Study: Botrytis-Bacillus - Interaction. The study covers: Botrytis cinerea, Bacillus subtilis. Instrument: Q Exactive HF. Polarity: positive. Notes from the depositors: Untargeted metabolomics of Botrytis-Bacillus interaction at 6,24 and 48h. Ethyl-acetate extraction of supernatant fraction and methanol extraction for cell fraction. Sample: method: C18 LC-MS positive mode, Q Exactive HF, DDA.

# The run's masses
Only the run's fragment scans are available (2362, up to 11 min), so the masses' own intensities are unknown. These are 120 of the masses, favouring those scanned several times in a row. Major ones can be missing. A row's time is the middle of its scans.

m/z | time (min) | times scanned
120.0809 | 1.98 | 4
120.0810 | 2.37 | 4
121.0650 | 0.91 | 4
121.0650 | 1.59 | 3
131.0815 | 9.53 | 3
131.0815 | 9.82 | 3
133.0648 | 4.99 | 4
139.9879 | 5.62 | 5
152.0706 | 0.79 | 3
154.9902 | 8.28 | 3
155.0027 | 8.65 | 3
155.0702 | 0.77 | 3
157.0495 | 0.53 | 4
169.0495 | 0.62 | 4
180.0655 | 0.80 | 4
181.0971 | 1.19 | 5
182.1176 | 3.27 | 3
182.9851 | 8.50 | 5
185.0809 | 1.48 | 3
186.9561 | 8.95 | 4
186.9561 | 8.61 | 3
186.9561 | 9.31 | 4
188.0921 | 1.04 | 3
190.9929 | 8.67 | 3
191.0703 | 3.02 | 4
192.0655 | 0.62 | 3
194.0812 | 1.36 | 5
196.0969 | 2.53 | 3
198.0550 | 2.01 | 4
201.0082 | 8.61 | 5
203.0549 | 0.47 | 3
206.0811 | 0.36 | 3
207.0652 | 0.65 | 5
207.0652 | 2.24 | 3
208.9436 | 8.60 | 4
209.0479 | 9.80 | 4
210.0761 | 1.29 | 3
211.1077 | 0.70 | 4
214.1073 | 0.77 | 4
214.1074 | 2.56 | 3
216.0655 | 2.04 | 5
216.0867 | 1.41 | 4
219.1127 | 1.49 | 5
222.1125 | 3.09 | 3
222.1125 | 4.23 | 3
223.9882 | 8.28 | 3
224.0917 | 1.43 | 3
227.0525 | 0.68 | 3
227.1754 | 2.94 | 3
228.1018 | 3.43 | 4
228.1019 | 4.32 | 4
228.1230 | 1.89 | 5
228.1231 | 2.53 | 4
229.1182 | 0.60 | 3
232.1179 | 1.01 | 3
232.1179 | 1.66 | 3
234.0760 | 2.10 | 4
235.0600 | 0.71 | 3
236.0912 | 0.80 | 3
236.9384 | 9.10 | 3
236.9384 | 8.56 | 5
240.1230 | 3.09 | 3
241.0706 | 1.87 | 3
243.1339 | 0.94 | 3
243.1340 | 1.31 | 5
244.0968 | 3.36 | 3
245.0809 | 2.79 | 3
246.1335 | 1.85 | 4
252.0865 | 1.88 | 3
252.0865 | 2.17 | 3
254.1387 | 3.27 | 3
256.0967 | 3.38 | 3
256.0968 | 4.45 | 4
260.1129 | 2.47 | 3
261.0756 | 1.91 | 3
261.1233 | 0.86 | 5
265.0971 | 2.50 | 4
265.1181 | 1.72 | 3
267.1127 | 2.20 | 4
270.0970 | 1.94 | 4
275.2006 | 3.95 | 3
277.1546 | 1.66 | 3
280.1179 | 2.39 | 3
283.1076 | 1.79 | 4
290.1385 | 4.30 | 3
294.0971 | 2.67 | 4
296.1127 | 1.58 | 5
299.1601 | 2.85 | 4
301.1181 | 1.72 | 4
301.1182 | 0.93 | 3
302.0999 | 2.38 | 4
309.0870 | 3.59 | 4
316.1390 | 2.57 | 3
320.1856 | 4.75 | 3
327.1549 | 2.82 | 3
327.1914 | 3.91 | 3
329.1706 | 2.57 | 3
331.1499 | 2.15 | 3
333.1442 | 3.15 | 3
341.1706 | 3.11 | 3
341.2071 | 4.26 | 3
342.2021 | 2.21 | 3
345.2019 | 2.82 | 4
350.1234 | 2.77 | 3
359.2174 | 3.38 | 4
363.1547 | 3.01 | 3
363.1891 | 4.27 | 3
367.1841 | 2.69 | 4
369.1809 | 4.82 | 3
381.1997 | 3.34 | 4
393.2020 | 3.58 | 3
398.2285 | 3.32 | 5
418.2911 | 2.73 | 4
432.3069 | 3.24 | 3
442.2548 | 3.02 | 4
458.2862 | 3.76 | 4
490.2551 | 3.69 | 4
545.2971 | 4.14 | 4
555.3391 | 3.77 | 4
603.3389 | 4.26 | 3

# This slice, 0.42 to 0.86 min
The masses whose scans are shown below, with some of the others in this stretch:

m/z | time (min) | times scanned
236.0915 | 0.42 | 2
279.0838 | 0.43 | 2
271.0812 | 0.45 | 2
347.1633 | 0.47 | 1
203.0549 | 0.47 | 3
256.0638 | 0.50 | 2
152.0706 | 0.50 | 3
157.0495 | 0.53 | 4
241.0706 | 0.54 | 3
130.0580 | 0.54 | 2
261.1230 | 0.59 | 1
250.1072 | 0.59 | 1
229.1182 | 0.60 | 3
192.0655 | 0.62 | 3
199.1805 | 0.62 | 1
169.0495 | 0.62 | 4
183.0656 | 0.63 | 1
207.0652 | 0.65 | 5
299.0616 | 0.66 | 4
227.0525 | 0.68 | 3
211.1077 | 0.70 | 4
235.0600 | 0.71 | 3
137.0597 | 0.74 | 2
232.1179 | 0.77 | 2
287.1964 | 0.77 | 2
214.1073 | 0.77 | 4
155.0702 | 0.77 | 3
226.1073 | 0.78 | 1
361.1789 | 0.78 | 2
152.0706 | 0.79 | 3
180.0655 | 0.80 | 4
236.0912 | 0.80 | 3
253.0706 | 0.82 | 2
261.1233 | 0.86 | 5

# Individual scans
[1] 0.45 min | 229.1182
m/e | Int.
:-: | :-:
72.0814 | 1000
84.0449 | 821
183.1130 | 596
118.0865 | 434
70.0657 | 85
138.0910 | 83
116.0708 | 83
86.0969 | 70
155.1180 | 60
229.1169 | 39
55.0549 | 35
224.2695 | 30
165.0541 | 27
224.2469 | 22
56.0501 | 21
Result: Ion formula C10H17N2O4+; adduct and structure open. Confidence 1.00. Likely class: Carboxylic acids and derivatives.
Fragment ions:
- 70.0657: C4H8N+
- 72.0814: C4H10N+
- 84.0449: C4H6NO+
- 86.0969: C5H12N+
- 116.0708: C5H10NO2+
- 118.0865: C5H12NO2+
- 138.0910: C8H12NO+ loss of C2H5NO3
- 155.1180: C8H15N2O+ loss of C2H2O3
- 183.1130: C9H15N2O2+ loss of CH2O2
- 229.1169: precursor
Candidates for C10H16N2O4 [M+H]+, with the chance of each:
- Pyroglutamylvaline, CC(C)C(NC(=O)C1CCC(=O)N1)C(=O)O, p=29%
- 3-(3,6-dioxo-5-propan-2-ylpiperazin-2-yl)propanoic acid, CC(C)C1NC(=O)C(CCC(=O)O)NC1=O, p=7%
- none of these, p=64%

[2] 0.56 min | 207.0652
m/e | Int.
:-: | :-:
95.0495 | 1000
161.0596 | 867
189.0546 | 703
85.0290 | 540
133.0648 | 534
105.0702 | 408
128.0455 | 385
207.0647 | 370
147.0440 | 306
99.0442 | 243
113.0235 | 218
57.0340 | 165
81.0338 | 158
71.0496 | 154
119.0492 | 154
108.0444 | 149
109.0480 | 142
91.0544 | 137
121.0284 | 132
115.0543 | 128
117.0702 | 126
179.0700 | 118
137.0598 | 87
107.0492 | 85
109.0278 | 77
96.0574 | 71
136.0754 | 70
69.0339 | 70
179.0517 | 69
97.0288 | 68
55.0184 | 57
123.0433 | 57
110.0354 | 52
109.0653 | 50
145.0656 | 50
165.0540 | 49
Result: Ion formula C11H11O4+; adduct and structure open. Confidence 1.00.
Fragment ions:
- 55.0184: C3H3O+
- 57.0340: C3H5O+
- 69.0339: C4H5O+
- 71.0496: C4H7O+
- 81.0338: C5H5O+
- 85.0290: C4H5O2+
- 91.0544: C7H7+
- 95.0495: C6H7O+
- 97.0288: C5H5O2+
- 99.0442: C5H7O2+
- 105.0702: C8H9+
- 107.0492: C7H7O+
- 109.0278: C6H5O2+ loss of C5H6O2
- 109.0653: C7H9O+ loss of C4H2O3
- 113.0235: C5H5O3+ loss of C6H6O
- 115.0543: C9H7+ loss of C2H4O4
- 117.0702: C9H9+ loss of C2H2O4
- 119.0492: C8H7O+ loss of C3H4O3
- 121.0284: C7H5O2+ loss of C4H6O2
- 133.0648: C9H9O+ loss of C2H2O3
- 137.0598: C8H9O2+ loss of C3H2O2
- 145.0656: C10H9O+ loss of CH2O3
- 147.0440: C9H7O2+ loss of C2H4O2
- 161.0596: C10H9O2+ loss of CH2O2
- 179.0700: C10H11O3+ loss of CO
- 189.0546: C11H9O3+ loss of H2O
- 207.0647: precursor

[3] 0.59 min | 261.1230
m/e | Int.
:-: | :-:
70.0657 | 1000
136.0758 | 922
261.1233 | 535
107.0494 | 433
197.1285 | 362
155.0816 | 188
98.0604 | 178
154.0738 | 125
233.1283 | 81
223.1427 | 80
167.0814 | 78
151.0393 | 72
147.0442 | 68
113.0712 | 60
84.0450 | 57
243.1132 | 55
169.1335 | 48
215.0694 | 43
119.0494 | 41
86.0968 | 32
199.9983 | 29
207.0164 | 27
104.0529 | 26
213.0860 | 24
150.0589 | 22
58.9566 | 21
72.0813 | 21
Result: Level 2: cyclo(tyrosyl-prolyl) | C14H16N2O3 | [M+H]+ | O=C1C(Cc2ccc(O)cc2)N=C(O)C2CCCN12. Belongs to Carboxylic acids and derivatives.
Fragment ions:
- 70.0657: C4H8N+ pyrrolinium (proline/pyrrolidine immonium)
- 98.0604: C5H8NO+
- 107.0494: C7H7O+ hydroxybenzyl
- 113.0712: C5H9N2O+
- 119.0494: C8H7O+
- 136.0758: C8H10NO+ tyrosine immonium
- 147.0442: C9H7O2+
- 154.0738: C7H10N2O2+•
- 155.0816: C7H11N2O2+ (*C1N=C(O)C2CCCN2C1=O)
- 233.1283: C13H17N2O2+ loss of CO
- 261.1233: precursor

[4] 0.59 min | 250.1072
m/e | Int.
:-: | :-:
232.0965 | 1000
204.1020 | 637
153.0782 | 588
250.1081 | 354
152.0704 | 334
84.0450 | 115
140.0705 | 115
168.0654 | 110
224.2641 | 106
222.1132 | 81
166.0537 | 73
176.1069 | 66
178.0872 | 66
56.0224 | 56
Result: Likely formula C13H15NO4 ([M+H]+, ion C13H16NO4+). Confidence 0.75.
Fragment ions:
- 84.0450: C4H6NO+
- 140.0705: C7H10NO2+
- 152.0704: C8H10NO2+ loss of C5H6O2
- 153.0782: C8H11NO2+•
- 168.0654: C8H10NO3+ loss of C5H6O
- 176.1069: C11H14NO+ loss of C2H2O3
- 178.0872: C10H12NO2+ loss of C3H4O2
- 204.1020: C12H14NO2+ loss of CH2O2
- 222.1132: C12H16NO3+ loss of CO
- 232.0965: C13H14NO3+ loss of H2O
- 250.1081: precursor

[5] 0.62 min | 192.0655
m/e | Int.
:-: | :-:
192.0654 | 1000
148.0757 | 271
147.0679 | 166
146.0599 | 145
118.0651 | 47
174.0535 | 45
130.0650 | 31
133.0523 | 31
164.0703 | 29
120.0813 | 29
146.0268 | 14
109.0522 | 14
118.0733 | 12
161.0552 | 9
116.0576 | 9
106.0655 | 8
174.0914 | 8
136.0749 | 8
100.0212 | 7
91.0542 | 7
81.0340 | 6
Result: Likely formula C10H9NO3 ([M+H]+, ion C10H10NO3+). Confidence 0.96.
Fragment ions:
- 118.0651: C8H8N+ loss of C2H2O3
- 120.0813: C8H10N+ loss of C2O3
- 130.0650: C9H8N+ loss of CH2O3
- 133.0523: C8H7NO+•
- 146.0599: C9H8NO+ loss of CH2O2
- 147.0679: C9H9NO+•
- 148.0757: C9H10NO+ loss of CO2
- 164.0703: C9H10NO2+ loss of CO
- 192.0654: precursor

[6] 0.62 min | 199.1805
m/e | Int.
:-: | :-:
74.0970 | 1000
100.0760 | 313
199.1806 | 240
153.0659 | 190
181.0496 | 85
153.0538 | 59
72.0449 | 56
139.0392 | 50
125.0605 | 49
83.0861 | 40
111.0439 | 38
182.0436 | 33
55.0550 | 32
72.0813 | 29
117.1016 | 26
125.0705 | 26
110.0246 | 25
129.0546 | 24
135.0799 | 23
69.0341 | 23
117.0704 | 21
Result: Likely formula C11H22N2O ([M+H]+, ion C11H23N2O+). This scan alone may not settle the call. Confidence 0.91.
Fragment ions:
- 72.0449: C3H6NO+
- 74.0970: C4H12N+
- 83.0861: C6H11+
- 100.0760: C5H10NO+ loss of C6H13N
- 199.1806: precursor
Candidates for C11H22N2O [M+H]+, with the chance of each:
- 3-cyclohexyl-1,1-diethylurea, CCN(CC)C(=O)NC1CCCCC1, p=26%
- none of these, p=74%

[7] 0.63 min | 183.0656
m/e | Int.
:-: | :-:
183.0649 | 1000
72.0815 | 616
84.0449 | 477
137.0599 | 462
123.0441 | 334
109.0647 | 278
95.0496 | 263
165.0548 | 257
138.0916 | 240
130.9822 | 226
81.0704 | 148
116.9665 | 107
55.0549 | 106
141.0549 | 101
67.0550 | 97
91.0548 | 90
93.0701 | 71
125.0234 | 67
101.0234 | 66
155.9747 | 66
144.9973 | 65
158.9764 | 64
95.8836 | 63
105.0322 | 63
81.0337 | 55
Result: Likely formula C9H10O4 ([M+H]+, ion C9H11O4+). Confidence 0.81.
Fragment ions:
- 55.0549: C4H7+
- 67.0550: C5H7+
- 81.0337: C5H5O+
- 81.0704: C6H9+
- 91.0548: C7H7+ loss of C2H4O4
- 93.0701: C7H9+ loss of C2H2O4
- 95.0496: C6H7O+ loss of C3H4O3
- 101.0234: C4H5O3+ loss of C5H6O
- 109.0647: C7H9O+ loss of C2H2O3
- 123.0441: C7H7O2+ loss of C2H4O2
- 125.0234: C6H5O3+ loss of C3H6O
- 137.0599: C8H9O2+ loss of CH2O2
- 141.0549: C7H9O3+ loss of C2H2O
- 165.0548: C9H9O3+ loss of H2O
- 183.0649: precursor

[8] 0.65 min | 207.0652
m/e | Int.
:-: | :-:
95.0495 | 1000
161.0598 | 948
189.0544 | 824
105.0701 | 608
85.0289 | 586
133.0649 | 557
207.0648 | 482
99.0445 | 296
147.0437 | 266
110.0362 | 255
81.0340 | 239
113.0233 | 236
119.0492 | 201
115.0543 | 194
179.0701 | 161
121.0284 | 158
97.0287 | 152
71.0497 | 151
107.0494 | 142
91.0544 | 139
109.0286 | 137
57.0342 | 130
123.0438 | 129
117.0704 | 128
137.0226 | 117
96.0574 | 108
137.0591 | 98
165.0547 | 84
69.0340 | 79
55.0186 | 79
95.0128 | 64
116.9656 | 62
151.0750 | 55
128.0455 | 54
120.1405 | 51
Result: Ion formula C11H11O4+; adduct and structure open. Confidence 1.00.
Fragment ions:
- 55.0186: C3H3O+
- 57.0342: C3H5O+
- 69.0340: C4H5O+
- 71.0497: C4H7O+
- 81.0340: C5H5O+
- 85.0289: C4H5O2+
- 91.0544: C7H7+
- 95.0128: C5H3O2+
- 95.0495: C6H7O+
- 97.0287: C5H5O2+
- 99.0445: C5H7O2+
- 105.0701: C8H9+
- 107.0494: C7H7O+
- 109.0286: C6H5O2+ loss of C5H6O2
- 110.0362: C6H6O2+•
- 113.0233: C5H5O3+ loss of C6H6O
- 115.0543: C9H7+ loss of C2H4O4
- 117.0704: C9H9+ loss of C2H2O4
- 119.0492: C8H7O+ loss of C3H4O3
- 121.0284: C7H5O2+ loss of C4H6O2
- 123.0438: C7H7O2+ loss of C4H4O2
- 133.0649: C9H9O+ loss of C2H2O3
- 137.0591: C8H9O2+ loss of C3H2O2
- 147.0437: C9H7O2+ loss of C2H4O2
- 151.0750: C9H11O2+ loss of C2O2
- 161.0598: C10H9O2+ loss of CH2O2
- 165.0547: C9H9O3+ loss of C2H2O
- 179.0701: C10H11O3+ loss of CO
- 189.0544: C11H9O3+ loss of H2O
- 207.0648: precursor

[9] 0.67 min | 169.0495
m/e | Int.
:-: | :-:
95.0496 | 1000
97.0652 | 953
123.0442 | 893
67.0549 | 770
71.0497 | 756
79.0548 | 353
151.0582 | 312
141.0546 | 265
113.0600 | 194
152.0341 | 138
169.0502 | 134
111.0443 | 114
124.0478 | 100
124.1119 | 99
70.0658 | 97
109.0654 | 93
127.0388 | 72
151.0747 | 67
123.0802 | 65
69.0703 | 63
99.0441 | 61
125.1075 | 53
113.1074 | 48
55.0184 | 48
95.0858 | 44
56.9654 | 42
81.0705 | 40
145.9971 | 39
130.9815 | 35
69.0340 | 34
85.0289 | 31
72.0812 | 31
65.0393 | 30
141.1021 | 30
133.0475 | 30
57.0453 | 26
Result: Likely formula C8H8O4 ([M+H]+, ion C8H9O4+). Confidence 0.77.
Fragment ions:
- 55.0184: C3H3O+
- 67.0549: C5H7+
- 69.0703: C5H9+ loss of C3O4
- 71.0497: C4H7O+ loss of C4H2O3
- 79.0548: C6H7+ loss of C2H2O4
- 81.0705: C6H9+ loss of C2O4
- 95.0496: C6H7O+ loss of C2H2O3
- 97.0652: C6H9O+ loss of C2O3
- 99.0441: C5H7O2+ loss of C3H2O2
- 111.0443: C6H7O2+ loss of C2H2O2
- 113.0600: C6H9O2+ loss of C2O2
- 123.0442: C7H7O2+ loss of CH2O2
- 127.0388: C6H7O3+ loss of C2H2O
- 141.0546: C7H9O3+ loss of CO
- 169.0502: precursor
Candidates for C8H8O4 [M+H]+, with the chance of each:
- Norcantharidin, O=C1OC(=O)C2C3CCC(O3)C12, p=18%
- 3,10-dioxatricyclo[5.2.1.01,5]decane-2,4-dione, O=C1OC(=O)C23CCC(CC12)O3, p=4%
- none of these, p=78%

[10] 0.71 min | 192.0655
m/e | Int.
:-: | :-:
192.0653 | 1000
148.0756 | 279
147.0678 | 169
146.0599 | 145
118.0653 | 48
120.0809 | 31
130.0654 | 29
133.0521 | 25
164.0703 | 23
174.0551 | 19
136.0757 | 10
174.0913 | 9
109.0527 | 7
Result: Ion formula C10H10NO3+; adduct and structure open. Confidence 1.00.
Fragment ions:
- 118.0653: C8H8N+ loss of C2H2O3
- 120.0809: C8H10N+ loss of C2O3
- 130.0654: C9H8N+ loss of CH2O3
- 146.0599: C9H8NO+ loss of CH2O2
- 147.0678: C9H9NO+•
- 148.0756: C9H10NO+ loss of CO2
- 164.0703: C9H10NO2+ loss of CO
- 174.0551: C10H8NO2+ loss of H2O
- 192.0653: precursor

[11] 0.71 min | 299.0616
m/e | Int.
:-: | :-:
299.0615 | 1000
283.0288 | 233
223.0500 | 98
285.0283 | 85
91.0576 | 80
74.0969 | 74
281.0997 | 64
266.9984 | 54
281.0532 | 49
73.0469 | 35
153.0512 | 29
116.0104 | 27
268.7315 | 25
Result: Likely metal adduct ion. Confidence 0.52.

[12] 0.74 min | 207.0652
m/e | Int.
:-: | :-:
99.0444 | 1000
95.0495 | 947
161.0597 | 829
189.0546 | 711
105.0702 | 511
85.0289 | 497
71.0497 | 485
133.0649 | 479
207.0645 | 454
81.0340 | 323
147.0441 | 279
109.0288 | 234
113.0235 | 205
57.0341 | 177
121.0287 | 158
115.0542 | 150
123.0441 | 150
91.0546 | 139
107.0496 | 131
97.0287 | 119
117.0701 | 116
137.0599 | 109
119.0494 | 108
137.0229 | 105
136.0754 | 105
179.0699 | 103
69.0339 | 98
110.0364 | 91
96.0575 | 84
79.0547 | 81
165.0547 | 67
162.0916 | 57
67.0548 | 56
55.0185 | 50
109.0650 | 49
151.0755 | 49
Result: Ion formula C11H11O4+; adduct and structure open. Confidence 1.00.
Fragment ions:
- 55.0185: C3H3O+
- 57.0341: C3H5O+
- 67.0548: C5H7+
- 69.0339: C4H5O+
- 71.0497: C4H7O+
- 79.0547: C6H7+
- 81.0340: C5H5O+
- 85.0289: C4H5O2+
- 91.0546: C7H7+
- 95.0495: C6H7O+
- 97.0287: C5H5O2+
- 99.0444: C5H7O2+
- 105.0702: C8H9+
- 107.0496: C7H7O+
- 109.0288: C6H5O2+ loss of C5H6O2
- 109.0650: C7H9O+ loss of C4H2O3
- 113.0235: C5H5O3+ loss of C6H6O
- 115.0542: C9H7+ loss of C2H4O4
- 117.0701: C9H9+ loss of C2H2O4
- 119.0494: C8H7O+ loss of C3H4O3
- 121.0287: C7H5O2+ loss of C4H6O2
- 123.0441: C7H7O2+ loss of C4H4O2
- 133.0649: C9H9O+ loss of C2H2O3
- 137.0229: C7H5O3+ loss of C4H6O
- 137.0599: C8H9O2+ loss of C3H2O2
- 147.0441: C9H7O2+ loss of C2H4O2
- 151.0755: C9H11O2+ loss of C2O2
- 161.0597: C10H9O2+ loss of CH2O2
- 165.0547: C9H9O3+ loss of C2H2O
- 179.0699: C10H11O3+ loss of CO
- 189.0546: C11H9O3+ loss of H2O
- 207.0645: precursor

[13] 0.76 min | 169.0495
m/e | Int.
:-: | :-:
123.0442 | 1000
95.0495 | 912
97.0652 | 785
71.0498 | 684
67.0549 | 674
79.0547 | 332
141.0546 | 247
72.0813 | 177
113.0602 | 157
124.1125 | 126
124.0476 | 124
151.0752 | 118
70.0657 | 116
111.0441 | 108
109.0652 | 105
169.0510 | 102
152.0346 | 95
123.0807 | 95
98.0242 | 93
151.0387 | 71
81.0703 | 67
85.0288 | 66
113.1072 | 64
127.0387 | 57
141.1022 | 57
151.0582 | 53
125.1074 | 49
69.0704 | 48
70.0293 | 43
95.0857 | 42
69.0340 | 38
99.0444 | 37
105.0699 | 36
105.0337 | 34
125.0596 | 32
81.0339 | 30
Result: Mass differences fit CO to 141.0546, CH2O2 to 123.0442, C2H2O3 to 95.0495. By mass alone: 141.0546 C7H9O3+, 123.0442 C7H7O2+, 113.0602 C6H9O2+, 111.0441 C6H7O2+, 109.0652 C7H9O+, 98.0242 C4H4NO2+, 97.0652 C6H9O+, 95.0495 C6H7O+, 85.0288 C4H5O2+, 81.0703 C6H9+, 79.0547 C6H7+, 71.0498 C4H7O+, 67.0549 C5H7+. Formula: undetermined. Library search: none.

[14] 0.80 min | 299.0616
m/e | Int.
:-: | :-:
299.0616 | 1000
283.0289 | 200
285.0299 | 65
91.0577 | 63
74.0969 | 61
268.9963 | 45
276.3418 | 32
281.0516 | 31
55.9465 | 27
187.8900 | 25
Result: Likely metal adduct ion. Confidence 0.52.

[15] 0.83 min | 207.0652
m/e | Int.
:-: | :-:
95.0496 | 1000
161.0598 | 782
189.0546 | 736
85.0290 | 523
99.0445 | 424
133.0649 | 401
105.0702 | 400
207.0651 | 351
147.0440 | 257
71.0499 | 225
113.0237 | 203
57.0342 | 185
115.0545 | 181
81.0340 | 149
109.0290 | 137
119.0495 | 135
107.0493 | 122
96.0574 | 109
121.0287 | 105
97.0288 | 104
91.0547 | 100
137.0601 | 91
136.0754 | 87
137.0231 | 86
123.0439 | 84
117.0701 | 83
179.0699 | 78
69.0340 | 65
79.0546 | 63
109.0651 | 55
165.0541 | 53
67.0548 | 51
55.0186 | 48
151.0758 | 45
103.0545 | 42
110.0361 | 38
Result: Ion formula C11H11O4+; adduct and structure open. Confidence 1.00.
Fragment ions:
- 55.0186: C3H3O+
- 57.0342: C3H5O+
- 67.0548: C5H7+
- 69.0340: C4H5O+
- 71.0499: C4H7O+
- 79.0546: C6H7+
- 81.0340: C5H5O+
- 85.0290: C4H5O2+
- 91.0547: C7H7+
- 95.0496: C6H7O+
- 97.0288: C5H5O2+
- 99.0445: C5H7O2+
- 103.0545: C8H7+
- 105.0702: C8H9+
- 107.0493: C7H7O+
- 109.0290: C6H5O2+ loss of C5H6O2
- 109.0651: C7H9O+ loss of C4H2O3
- 113.0237: C5H5O3+ loss of C6H6O
- 115.0545: C9H7+ loss of C2H4O4
- 117.0701: C9H9+ loss of C2H2O4
- 119.0495: C8H7O+ loss of C3H4O3
- 121.0287: C7H5O2+ loss of C4H6O2
- 123.0439: C7H7O2+ loss of C4H4O2
- 133.0649: C9H9O+ loss of C2H2O3
- 137.0231: C7H5O3+ loss of C4H6O
- 137.0601: C8H9O2+ loss of C3H2O2
- 147.0440: C9H7O2+ loss of C2H4O2
- 151.0758: C9H11O2+ loss of C2O2
- 161.0598: C10H9O2+ loss of CH2O2
- 165.0541: C9H9O3+ loss of C2H2O
- 179.0699: C10H11O3+ loss of CO
- 189.0546: C11H9O3+ loss of H2O
- 207.0651: precursor

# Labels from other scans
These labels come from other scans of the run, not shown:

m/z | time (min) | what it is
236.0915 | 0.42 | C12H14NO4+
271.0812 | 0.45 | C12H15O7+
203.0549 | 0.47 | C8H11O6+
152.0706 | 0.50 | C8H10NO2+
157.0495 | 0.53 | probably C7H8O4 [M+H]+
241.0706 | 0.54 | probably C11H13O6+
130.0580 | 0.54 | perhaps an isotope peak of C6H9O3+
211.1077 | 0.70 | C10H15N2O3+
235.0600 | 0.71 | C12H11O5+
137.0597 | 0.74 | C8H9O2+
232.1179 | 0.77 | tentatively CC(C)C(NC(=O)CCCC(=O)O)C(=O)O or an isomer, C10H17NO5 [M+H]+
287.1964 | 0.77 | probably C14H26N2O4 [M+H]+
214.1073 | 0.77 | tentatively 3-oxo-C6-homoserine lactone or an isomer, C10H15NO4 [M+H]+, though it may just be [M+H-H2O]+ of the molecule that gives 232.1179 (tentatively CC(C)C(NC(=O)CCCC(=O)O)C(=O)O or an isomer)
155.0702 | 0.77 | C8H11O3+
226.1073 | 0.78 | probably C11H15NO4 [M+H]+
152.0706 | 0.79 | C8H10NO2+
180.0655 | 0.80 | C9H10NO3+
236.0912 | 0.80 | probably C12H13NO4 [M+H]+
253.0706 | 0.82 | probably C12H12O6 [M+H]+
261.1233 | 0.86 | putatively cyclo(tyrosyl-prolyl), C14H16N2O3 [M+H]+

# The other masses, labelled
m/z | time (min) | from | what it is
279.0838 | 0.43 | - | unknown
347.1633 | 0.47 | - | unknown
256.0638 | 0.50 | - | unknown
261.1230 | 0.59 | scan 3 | putatively cyclo(tyrosyl-prolyl), C14H16N2O3 [M+H]+
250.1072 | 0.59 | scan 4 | probably C13H15NO4 [M+H]+
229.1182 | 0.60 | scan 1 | C10H17N2O4+
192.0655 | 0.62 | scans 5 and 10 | probably C10H9NO3 [M+H]+
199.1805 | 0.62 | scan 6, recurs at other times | probably C11H22N2O [M+H]+ (perhaps background, or a peak's tail)
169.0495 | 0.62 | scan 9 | probably C8H8O4 [M+H]+
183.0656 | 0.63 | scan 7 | probably C9H10O4 [M+H]+
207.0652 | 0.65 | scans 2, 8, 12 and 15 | C11H11O4+
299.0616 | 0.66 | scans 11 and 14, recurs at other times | probably a metal adduct ion (perhaps background, or a peak's tail)
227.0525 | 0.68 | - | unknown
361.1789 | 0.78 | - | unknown